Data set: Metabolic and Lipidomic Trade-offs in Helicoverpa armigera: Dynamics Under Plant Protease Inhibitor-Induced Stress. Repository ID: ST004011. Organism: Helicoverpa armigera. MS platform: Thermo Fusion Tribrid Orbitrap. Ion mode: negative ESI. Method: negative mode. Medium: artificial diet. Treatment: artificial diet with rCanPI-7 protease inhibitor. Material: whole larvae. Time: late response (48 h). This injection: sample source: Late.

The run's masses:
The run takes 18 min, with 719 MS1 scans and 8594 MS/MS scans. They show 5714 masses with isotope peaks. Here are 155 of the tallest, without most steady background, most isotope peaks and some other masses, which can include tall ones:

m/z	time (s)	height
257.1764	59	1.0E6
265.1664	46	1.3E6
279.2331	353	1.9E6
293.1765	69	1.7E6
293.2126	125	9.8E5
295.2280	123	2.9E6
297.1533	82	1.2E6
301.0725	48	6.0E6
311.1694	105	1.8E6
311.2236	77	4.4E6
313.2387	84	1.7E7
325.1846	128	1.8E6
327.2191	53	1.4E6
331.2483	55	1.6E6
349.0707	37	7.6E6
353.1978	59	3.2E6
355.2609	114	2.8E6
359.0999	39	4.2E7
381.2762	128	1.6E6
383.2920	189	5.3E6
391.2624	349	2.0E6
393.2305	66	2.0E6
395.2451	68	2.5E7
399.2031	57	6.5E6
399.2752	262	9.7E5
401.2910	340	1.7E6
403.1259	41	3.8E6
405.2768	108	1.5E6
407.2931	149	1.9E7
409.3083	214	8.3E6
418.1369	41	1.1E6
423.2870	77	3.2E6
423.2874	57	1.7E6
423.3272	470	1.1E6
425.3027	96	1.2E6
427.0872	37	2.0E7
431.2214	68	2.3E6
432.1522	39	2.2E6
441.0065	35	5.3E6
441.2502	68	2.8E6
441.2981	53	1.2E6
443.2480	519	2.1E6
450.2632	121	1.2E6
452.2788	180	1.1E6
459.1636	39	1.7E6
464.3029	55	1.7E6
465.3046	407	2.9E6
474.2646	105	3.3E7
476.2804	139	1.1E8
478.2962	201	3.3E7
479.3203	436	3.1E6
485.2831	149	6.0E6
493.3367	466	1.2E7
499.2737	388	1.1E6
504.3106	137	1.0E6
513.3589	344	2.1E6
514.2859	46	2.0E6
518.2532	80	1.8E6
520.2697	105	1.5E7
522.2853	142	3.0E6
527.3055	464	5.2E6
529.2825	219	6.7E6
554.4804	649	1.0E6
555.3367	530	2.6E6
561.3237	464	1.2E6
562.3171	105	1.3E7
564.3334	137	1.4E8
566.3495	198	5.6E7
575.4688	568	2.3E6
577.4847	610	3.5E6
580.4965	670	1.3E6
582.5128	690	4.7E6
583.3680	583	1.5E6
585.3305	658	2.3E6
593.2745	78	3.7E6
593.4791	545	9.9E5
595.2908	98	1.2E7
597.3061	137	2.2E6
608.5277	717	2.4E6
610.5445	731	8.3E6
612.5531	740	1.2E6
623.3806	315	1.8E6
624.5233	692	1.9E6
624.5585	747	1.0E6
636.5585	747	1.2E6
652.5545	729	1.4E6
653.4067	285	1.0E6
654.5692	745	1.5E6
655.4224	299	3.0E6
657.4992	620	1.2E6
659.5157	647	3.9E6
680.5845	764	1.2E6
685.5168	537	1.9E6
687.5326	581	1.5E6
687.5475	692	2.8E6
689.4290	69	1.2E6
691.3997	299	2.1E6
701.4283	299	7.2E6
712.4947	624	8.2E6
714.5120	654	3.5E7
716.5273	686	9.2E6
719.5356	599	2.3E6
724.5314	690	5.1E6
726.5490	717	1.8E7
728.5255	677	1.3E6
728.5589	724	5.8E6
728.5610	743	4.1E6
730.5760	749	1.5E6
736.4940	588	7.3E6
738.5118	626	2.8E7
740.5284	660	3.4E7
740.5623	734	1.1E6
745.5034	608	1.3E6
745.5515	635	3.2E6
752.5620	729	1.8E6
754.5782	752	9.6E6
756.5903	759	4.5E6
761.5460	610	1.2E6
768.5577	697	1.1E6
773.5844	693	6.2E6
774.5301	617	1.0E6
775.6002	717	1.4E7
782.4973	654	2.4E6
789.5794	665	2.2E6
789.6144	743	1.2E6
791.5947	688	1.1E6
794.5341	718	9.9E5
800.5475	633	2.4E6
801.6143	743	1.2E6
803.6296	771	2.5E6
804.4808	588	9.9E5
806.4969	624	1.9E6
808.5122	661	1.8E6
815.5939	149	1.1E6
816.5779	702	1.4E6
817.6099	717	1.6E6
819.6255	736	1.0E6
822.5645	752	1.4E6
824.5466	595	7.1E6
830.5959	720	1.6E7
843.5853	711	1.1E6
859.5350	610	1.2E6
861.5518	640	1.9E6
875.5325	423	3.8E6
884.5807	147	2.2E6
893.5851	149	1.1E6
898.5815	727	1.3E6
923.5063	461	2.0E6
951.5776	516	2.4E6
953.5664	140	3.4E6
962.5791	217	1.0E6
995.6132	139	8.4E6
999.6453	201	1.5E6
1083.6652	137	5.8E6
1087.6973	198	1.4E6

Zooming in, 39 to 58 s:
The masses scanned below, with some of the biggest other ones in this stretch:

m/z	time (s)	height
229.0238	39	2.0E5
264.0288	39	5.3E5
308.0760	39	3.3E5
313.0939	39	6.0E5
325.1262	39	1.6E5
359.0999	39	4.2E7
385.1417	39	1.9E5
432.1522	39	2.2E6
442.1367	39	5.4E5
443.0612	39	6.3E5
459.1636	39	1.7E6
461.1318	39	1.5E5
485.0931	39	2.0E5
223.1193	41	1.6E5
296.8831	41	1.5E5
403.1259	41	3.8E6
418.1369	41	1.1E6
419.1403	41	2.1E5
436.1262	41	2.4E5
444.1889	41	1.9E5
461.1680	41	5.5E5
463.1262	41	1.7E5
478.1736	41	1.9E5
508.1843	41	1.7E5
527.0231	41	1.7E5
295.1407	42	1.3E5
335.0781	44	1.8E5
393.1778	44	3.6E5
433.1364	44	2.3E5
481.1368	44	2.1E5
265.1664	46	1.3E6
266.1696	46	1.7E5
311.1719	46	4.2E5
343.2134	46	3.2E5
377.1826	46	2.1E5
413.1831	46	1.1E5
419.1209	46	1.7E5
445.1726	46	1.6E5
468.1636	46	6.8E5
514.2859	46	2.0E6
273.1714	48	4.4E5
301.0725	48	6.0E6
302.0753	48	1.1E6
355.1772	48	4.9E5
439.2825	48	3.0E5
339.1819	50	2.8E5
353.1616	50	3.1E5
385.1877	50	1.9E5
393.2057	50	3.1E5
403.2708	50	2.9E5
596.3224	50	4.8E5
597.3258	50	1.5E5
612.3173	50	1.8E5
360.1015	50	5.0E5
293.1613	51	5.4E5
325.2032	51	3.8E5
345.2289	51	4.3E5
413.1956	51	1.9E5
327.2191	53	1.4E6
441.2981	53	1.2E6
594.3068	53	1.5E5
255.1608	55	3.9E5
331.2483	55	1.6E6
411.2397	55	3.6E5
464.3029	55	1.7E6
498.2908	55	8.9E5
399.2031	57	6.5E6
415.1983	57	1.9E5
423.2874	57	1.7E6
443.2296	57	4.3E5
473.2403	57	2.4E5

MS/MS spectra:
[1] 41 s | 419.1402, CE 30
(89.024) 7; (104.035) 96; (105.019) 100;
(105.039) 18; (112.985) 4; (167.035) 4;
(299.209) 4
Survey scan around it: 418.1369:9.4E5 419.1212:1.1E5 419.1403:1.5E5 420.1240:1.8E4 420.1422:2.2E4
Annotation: Candidate ion formulas, none certain: C19H23N4O5S-, score 0.21.

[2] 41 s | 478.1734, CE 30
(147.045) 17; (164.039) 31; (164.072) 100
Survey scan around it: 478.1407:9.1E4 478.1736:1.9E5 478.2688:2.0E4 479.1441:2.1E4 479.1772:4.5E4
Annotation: Candidate ion formulas, none certain: C24H32NO5S2-, score 0.43; C20H32NO10S-, score 0.11.

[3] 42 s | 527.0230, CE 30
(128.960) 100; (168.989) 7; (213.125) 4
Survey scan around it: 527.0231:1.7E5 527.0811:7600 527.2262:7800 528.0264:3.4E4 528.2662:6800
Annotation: Likely inorganic or metal-containing ion. (p = 0.80)

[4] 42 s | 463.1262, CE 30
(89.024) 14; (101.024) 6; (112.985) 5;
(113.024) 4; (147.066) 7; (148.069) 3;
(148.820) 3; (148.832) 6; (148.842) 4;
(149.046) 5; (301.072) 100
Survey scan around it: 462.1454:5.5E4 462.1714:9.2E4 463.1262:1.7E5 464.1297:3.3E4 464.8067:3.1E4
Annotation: Ion formula probably C22H23O11-. (p = 0.58).
Annotated peaks: 301.072: C16H13O6- (loss of C6H10O5) | 149.046: C5H9O5- | 147.066: C6H11O4- | 113.024: C5H5O3- | 101.024: C4H5O3- | 89.024: C3H5O3-

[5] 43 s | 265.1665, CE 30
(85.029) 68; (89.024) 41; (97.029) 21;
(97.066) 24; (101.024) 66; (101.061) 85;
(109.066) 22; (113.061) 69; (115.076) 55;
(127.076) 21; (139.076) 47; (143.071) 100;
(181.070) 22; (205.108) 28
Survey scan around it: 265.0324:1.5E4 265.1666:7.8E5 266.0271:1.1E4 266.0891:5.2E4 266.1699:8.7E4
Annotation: Ion formula C12H25O6-; adduct and structure open. (p = 0.99).
Annotated peaks: 205.108: C9H17O5- (loss of C3H8O) | 143.071: C7H11O3- | 139.076: C8H11O2- | 127.076: C7H11O2- | 115.076: C6H11O2- (loss of C6H14O4) | 113.061: C6H9O2- | 109.066: C7H9O- | 101.061: C5H9O2- (loss of C7H16O4) | 101.024: C4H5O3- | 97.066: C6H9O- | 97.029: C5H5O2- | 89.024: C3H5O3- (loss of C9H20O3) | 85.029: C4H5O2-

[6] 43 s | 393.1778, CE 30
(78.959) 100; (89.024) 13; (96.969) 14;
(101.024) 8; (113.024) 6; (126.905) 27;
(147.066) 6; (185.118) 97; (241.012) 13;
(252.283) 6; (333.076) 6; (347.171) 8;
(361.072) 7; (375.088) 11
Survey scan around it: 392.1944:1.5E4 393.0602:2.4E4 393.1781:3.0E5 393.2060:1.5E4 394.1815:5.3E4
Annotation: Ion formula probably C17H29O10-.

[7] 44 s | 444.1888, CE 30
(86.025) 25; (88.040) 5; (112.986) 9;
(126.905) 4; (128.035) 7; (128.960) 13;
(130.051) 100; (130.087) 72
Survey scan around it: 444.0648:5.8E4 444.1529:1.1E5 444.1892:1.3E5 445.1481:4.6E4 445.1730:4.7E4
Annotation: Unassigned. The spectrum may be mixed.

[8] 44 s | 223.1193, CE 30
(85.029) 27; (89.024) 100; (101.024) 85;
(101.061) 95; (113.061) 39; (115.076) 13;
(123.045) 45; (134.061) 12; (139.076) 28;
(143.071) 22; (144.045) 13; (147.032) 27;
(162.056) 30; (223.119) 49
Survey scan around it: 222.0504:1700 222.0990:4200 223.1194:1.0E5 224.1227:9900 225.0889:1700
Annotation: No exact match. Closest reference: Mannitol, OCC(O)C(O)C(O)C(O)CO ([M-H]- 181.0718), shifted by +42.0470 (+C3H6). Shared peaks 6, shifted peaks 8. So [M-H]- of C9H20O6. The scaffold is a hypothesis.
Annotated peaks: 223.119: precursor | 143.071: C7H11O3- | 139.076: C8H11O2- | 115.076: C6H11O2- (loss of C3H8O4) | 113.061: C6H9O2- | 101.061: C5H9O2- (loss of C4H10O4) | 101.024: C4H5O3- | 89.024: C3H5O3- (loss of C6H14O3) | 85.029: C4H5O2-

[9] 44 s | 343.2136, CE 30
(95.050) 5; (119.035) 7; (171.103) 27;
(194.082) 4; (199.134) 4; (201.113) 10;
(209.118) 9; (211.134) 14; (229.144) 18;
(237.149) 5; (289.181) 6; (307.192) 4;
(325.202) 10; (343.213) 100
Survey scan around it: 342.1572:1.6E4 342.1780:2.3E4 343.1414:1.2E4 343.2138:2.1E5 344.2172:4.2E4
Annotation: Ion formula C18H31O6-; adduct and structure open. (p = 1.00).
Annotated peaks: 343.213: precursor | 325.202: C18H29O5- (loss of H2O) | 307.192: C18H27O4- (loss of 2 H2O) | 289.181: C18H25O3- (loss of 3 H2O) | 237.149: C14H21O3- (loss of C4H10O3) | 229.144: C12H21O4- (loss of C6H10O2) | 211.134: C12H19O3- (loss of C6H12O3) | 209.118: C12H17O3- (loss of C6H14O3) | 201.113: C10H17O4- (loss of C8H14O2) | 199.134: C11H19O3- (loss of C7H12O3) | 171.103: C9H15O3- (loss of C9H16O3) | 119.035: C4H7O4- | 95.050: C6H7O-

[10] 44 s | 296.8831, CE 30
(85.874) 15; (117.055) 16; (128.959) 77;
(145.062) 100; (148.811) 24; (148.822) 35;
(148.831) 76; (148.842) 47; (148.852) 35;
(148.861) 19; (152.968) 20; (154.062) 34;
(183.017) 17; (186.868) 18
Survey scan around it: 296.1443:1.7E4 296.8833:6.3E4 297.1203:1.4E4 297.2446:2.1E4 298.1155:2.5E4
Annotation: Likely inorganic or metal-containing ion. (p = 0.65) The spectrum may be mixed.

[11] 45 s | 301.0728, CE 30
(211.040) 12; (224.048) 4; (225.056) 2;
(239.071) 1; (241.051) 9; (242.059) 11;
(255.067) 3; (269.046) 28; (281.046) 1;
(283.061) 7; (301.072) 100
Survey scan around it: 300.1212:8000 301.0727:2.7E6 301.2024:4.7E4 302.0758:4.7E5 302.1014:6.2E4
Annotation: Ion formula C16H13O6-; adduct and structure open. (p = 1.00).
Annotated peaks: 301.072: precursor | 283.061: C16H11O5- (loss of H2O) | 269.046: C15H9O5- (loss of CH4O) | 255.067: C15H11O4- (loss of CH2O2) | 242.059: C14H10O4-• | 241.051: C14H9O4- (loss of C2H4O2) | 225.056: C14H9O3- (loss of C2H4O3) | 224.048: C14H8O3-• | 211.040: C13H7O3- (loss of C3H6O3)

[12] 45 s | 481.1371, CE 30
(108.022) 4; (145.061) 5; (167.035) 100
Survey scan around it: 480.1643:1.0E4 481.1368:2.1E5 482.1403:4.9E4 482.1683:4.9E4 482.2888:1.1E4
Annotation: C22H25O12-; most likely C22H26O12 as [M-H]-. No structure assigned. (p = 0.84).
Annotated peaks: 167.035: C8H7O4-
Ranked candidates: COc1cc(C(=O)OCc2ccc(OC3OC(CO)C(O)C(O)C3O)cc2)ccc1O as [M+HCOO]-, p=8% | COc1cc(C(=O)OCc2ccc(OC3OC(CO)C(O)C(O)C3O)c(OC)c2O)ccc1O as [M-H]- (in silico), p=5% | COc1cc(C(=O)OCc2cc(O)c(OC3OC(CO)C(O)C(O)C3O)c(OC)c2)ccc1O as [M-H]- (in silico), p=3% | something else, p=84%

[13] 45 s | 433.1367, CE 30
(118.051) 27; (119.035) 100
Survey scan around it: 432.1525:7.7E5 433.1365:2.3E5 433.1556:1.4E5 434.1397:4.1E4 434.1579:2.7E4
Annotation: Candidate ion formulas, none certain: C19H21N4O8-, score 0.37.

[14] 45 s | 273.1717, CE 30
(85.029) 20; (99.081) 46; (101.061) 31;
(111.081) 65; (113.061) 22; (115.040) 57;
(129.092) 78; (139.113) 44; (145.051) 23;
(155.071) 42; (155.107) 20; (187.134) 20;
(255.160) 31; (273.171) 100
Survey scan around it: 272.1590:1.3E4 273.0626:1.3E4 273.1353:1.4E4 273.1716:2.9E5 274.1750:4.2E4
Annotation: A weak lead: FA 14:1;O3, C14H26O5, [M-H]-. (p = 0.51).
Annotated peaks: 273.171: precursor | 255.160: C14H23O4- (loss of H2O) | 187.134: C10H19O3- (loss of C4H6O2) | 155.107: C9H15O2- (loss of C5H10O3) | 155.071: C8H11O3- (loss of C6H14O2) | 145.051: C6H9O4- (loss of C8H16O) | 139.113: C9H15O- (loss of C5H10O4) | 129.092: C7H13O2- (loss of C7H12O3) | 115.040: C5H7O3- (loss of C9H18O2) | 113.061: C6H9O2- (loss of C8H16O3) | 111.081: C7H11O- (loss of C7H14O4) | 101.061: C5H9O2- (loss of C9H16O3) | 99.081: C6H11O- (loss of C8H14O4) | 85.029: C4H5O2- (loss of C10H20O3)

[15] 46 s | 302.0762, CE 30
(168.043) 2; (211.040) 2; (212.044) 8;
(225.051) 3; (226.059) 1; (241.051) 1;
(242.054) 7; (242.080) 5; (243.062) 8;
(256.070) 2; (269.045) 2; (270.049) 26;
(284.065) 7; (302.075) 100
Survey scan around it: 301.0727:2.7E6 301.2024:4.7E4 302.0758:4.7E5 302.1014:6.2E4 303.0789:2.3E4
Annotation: Ion formula C16H13O6-; adduct and structure open. What was isolated is the M+1 isotope of that ion.

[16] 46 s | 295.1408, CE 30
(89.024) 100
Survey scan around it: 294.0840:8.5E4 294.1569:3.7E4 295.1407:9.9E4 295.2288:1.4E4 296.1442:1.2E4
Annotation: Candidate ion formulas, none certain: C12H23O8-, score 0.52; C13H19N4O4-, score 0.47.

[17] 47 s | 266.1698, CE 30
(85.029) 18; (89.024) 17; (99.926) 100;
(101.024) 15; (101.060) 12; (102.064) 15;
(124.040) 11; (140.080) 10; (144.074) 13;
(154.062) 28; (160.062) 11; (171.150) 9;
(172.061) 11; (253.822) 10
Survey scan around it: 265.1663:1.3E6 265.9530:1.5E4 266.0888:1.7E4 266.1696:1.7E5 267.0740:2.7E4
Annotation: Ion formula C12H25O6-; adduct and structure open. What was isolated is the M+1 isotope of that ion.

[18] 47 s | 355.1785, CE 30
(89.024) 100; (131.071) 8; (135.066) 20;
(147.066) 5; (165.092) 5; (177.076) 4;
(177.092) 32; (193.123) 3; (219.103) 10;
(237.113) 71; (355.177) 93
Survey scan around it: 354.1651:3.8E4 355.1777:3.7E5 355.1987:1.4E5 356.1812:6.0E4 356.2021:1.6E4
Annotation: Candidate ion formulas, none certain: C18H27O7-, score 0.60; C17H28N2O4P-, score 0.21. If right, neutral C18H28O7, [M-H]-. Assuming C18H27O7-: fragment formulas: 237.113 C13H17O4-, 219.103 C13H15O3-, 177.092 C11H13O2-, 177.076 C7H13O5-, 165.092 C10H13O2-, 147.066 C6H11O4-, 135.066 C5H11O4-, 131.071 C6H11O3-, 89.024 C3H5O3-.

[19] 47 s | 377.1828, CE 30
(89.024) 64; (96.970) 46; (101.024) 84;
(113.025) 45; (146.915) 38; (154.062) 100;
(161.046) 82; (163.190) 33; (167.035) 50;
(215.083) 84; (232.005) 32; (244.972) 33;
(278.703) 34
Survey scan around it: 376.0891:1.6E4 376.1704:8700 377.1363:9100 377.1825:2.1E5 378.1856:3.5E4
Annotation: Ion formula C17H29O9-; adduct and structure open. A better scan would help confirm this.

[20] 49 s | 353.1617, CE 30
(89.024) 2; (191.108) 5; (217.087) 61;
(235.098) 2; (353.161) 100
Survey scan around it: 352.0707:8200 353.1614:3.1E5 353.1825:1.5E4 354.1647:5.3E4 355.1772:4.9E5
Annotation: Ion formula probably C18H25O7-. (p = 0.78).
Annotated peaks: 353.161: precursor | 217.087: C13H13O3- (loss of C5H12O4) | 191.108: C12H15O2- (loss of C6H10O5)

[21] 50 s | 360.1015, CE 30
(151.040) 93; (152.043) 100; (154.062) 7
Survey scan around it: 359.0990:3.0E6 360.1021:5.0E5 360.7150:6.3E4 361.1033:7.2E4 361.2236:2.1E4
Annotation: Ion formula C15H19O10-; adduct and structure open. What was isolated is the M+1 isotope of that ion.

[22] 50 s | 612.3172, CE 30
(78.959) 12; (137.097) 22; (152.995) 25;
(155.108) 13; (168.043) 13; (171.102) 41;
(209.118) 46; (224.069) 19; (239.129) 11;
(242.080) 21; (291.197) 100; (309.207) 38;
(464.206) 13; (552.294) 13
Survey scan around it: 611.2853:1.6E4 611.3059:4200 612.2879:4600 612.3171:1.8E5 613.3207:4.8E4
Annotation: C27H51NO12P-; most likely C26H50NO10P as [M+HCOO]-. No structure assigned. (p = 0.86).
Annotated peaks: 552.294: C25H47NO10P- (loss of C2H4O2) | 464.206: C20H35NO9P- (loss of C7H16O3) | 309.207: C18H29O4- | 291.197: C18H27O3- | 242.080: C7H17NO6P- | 239.129: C13H19O4- | 224.069: C7H15NO5P- | 209.118: C12H17O3- | 171.102: C9H15O3- | 168.043: C4H11NO4P- | 155.108: C9H15O2- | 152.995: C3H6O5P- | 137.097: C9H13O- | 78.959: O3P-

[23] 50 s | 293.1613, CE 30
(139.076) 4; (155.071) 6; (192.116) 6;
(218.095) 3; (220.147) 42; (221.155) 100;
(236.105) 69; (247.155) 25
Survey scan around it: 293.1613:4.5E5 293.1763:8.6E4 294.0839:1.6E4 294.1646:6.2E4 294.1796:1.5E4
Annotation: Precursor loses CH2O2 to 247.155. Candidate ion formulas, none certain: C14H21N4O3-, score 0.43.

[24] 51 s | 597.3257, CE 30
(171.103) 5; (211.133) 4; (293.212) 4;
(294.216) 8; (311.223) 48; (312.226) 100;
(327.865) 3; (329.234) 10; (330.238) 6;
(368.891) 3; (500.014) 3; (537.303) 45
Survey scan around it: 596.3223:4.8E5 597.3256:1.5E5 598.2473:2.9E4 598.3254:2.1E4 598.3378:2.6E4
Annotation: Ion formula probably C27H51NO11P-. What was isolated is the M+1 isotope of that ion.

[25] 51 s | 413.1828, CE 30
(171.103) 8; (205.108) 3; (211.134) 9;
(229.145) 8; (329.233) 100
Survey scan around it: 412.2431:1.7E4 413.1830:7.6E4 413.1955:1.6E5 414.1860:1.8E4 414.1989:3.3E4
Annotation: Ion formula probably C20H29O9-. This ion alone may not settle the call. Much of the strong signal is not assigned to this ion. The spectrum may be mixed.

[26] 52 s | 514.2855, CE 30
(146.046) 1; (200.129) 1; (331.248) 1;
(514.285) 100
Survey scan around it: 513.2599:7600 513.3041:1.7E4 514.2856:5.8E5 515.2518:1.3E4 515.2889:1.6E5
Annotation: Ion formula probably C26H44NO7S-. (p = 0.65).
Annotated peaks: 514.285: precursor | 200.129: C10H18NO3- | 146.046: C5H8NO4-
Ranked candidates for C26H45NO7S [M-H]-: CC(CCC(=O)NCCS(=O)(=O)O)C1CCC2C3(O)CCC4CC(O)CCC4(C)C3CC(O)C12C, p=12% | Taurocholic acid, CC(CCC(=O)NCCS(=O)(=O)O)C1CCC2C3C(O)CC4CC(O)CCC4(C)C3CC(O)C12C, p=5% | CC(CCC(=O)C(CN)S(=O)(=O)O)C1CCC2C3C(O)CC4CC(O)CCC4(C)C3CC(O)C12C, p=5% | CC(CCC(O)=NCCOS(=O)(=O)O)C1CCC2C3C(O)CC4CC(O)CCC4(C)C3CCC12C, p=4% | something else, p=74%

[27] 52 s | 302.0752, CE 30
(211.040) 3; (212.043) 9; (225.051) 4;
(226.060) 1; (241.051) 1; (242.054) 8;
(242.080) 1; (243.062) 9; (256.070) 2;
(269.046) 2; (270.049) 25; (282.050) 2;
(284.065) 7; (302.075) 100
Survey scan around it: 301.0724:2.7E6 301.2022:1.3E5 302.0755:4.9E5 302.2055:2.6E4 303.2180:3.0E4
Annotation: Ion formula probably C16H13O6-. What was isolated is the M+1 isotope of that ion.

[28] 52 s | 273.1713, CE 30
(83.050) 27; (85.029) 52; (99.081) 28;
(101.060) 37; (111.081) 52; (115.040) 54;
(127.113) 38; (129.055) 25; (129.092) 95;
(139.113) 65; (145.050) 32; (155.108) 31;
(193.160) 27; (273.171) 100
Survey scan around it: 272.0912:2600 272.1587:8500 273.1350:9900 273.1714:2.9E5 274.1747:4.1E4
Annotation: A weak lead: FA 14:1;O3, C14H26O5, [M-H]-. (p = 0.50).
Annotated peaks: 273.171: precursor | 193.160: C13H21O- (loss of CH4O4) | 155.108: C9H15O2- (loss of C5H10O3) | 145.050: C6H9O4- (loss of C8H16O) | 139.113: C9H15O- (loss of C5H10O4) | 129.092: C7H13O2- (loss of C7H12O3) | 129.055: C6H9O3- (loss of C8H16O2) | 127.113: C8H15O- (loss of C6H10O4) | 115.040: C5H7O3- (loss of C9H18O2) | 111.081: C7H11O- (loss of C7H14O4) | 101.060: C5H9O2- (loss of C9H16O3) | 99.081: C6H11O- (loss of C8H14O4) | 85.029: C4H5O2- (loss of C10H20O3) | 83.050: C5H7O- (loss of C9H18O4)

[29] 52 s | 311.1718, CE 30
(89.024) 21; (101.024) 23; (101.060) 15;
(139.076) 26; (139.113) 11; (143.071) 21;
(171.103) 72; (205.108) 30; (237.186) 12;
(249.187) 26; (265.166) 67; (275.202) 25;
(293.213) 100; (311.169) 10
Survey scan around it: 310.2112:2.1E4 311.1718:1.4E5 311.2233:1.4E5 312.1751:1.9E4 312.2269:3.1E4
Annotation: Ion formula C13H27O8-; adduct and structure open. This ion alone may not settle the call. (p = 0.98) The spectrum may be mixed.
Annotated peaks: 311.169: precursor | 265.166: C12H25O6- (loss of CH2O2) | 205.108: C9H17O5- (loss of C4H10O3) | 171.103: C9H15O3- | 143.071: C7H11O3- | 139.113: C9H15O- | 139.076: C8H11O2- | 101.060: C5H9O2- | 101.024: C4H5O3- | 89.024: C3H5O3-

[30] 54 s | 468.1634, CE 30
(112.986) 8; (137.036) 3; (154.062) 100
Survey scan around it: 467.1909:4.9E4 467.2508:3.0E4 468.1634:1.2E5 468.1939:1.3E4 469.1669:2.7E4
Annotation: Candidate ion formulas, none certain: C21H30N3O5S2-, score 0.17.

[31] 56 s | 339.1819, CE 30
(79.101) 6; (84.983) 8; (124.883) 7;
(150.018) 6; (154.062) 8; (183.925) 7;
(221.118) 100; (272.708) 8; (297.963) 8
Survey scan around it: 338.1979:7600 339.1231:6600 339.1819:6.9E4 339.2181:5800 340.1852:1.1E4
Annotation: Ion formula probably C18H27O6-. (p = 0.74).
Annotated peaks: 221.118: C13H17O3- (loss of C5H10O3)

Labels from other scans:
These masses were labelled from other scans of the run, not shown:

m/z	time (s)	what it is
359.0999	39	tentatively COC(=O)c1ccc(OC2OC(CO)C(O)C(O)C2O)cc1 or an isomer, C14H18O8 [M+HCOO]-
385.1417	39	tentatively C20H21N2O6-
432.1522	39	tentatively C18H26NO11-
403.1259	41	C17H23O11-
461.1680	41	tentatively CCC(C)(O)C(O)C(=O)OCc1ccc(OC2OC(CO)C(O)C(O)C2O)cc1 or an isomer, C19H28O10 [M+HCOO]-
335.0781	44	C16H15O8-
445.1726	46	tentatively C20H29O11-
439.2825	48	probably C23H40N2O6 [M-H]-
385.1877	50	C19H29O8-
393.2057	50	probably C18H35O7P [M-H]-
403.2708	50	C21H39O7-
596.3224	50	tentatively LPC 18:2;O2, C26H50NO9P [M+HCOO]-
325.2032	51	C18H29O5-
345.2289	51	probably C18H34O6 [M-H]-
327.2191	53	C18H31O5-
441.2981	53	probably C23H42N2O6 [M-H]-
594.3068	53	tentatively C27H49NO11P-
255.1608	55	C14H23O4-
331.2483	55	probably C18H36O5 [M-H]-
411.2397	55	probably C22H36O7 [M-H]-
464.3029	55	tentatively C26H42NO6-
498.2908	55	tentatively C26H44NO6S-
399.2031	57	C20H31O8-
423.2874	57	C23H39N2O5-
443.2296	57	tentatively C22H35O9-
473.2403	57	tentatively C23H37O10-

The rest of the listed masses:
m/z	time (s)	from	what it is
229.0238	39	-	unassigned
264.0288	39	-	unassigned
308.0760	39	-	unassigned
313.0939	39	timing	probably [M-H]- of the molecule that gives 359.0999 (tentatively COC(=O)c1ccc(OC2OC(CO)C(O)C(O)C2O)cc1 or an isomer)
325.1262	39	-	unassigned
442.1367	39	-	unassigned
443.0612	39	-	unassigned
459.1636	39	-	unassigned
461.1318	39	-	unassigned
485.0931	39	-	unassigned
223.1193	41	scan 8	probably C9H20O6 [M-H]-
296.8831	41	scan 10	probably an inorganic or metal-containing ion
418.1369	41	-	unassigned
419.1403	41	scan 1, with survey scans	probably an isotope peak of 418.1369
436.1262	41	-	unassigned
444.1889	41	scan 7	unassigned
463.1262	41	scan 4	tentatively C22H23O11-
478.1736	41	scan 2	unassigned
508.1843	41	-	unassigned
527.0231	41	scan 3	probably an inorganic or metal-containing ion
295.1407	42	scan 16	unassigned
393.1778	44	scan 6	tentatively C17H29O10-
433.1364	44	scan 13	unassigned
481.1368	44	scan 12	probably C22H26O12 [M-H]-
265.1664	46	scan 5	C12H25O6-
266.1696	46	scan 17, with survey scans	probably an isotope peak of 265.1664
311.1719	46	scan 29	probably C13H27O8- (the spectrum may be mixed)
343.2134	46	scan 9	C18H31O6-
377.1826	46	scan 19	probably C17H29O9-
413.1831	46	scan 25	tentatively C20H29O9- (the spectrum may be mixed)
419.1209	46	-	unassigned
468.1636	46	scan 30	unassigned
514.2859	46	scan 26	tentatively C26H44NO7S-
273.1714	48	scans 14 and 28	tentatively FA 14:1;O3, C14H26O5 [M-H]-
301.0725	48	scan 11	C16H13O6-
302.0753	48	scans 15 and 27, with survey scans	probably an isotope peak of 301.0725
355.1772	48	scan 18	unassigned
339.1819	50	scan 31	tentatively C18H27O6-
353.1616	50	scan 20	tentatively C18H25O7-
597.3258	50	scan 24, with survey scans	probably an isotope peak of 596.3224
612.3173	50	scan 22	probably C26H50NO10P [M+HCOO]-
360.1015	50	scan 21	perhaps an isotope peak of C15H19O10-
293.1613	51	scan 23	unassigned
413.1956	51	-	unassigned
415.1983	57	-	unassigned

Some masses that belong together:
- At 39 s, 2 masses probably come from one molecule, tentatively COC(=O)c1ccc(OC2OC(CO)C(O)C(O)C2O)cc1 or an isomer (C14H18O8): 359.0999 [M+HCOO]- and 313.0939 [M-H]-.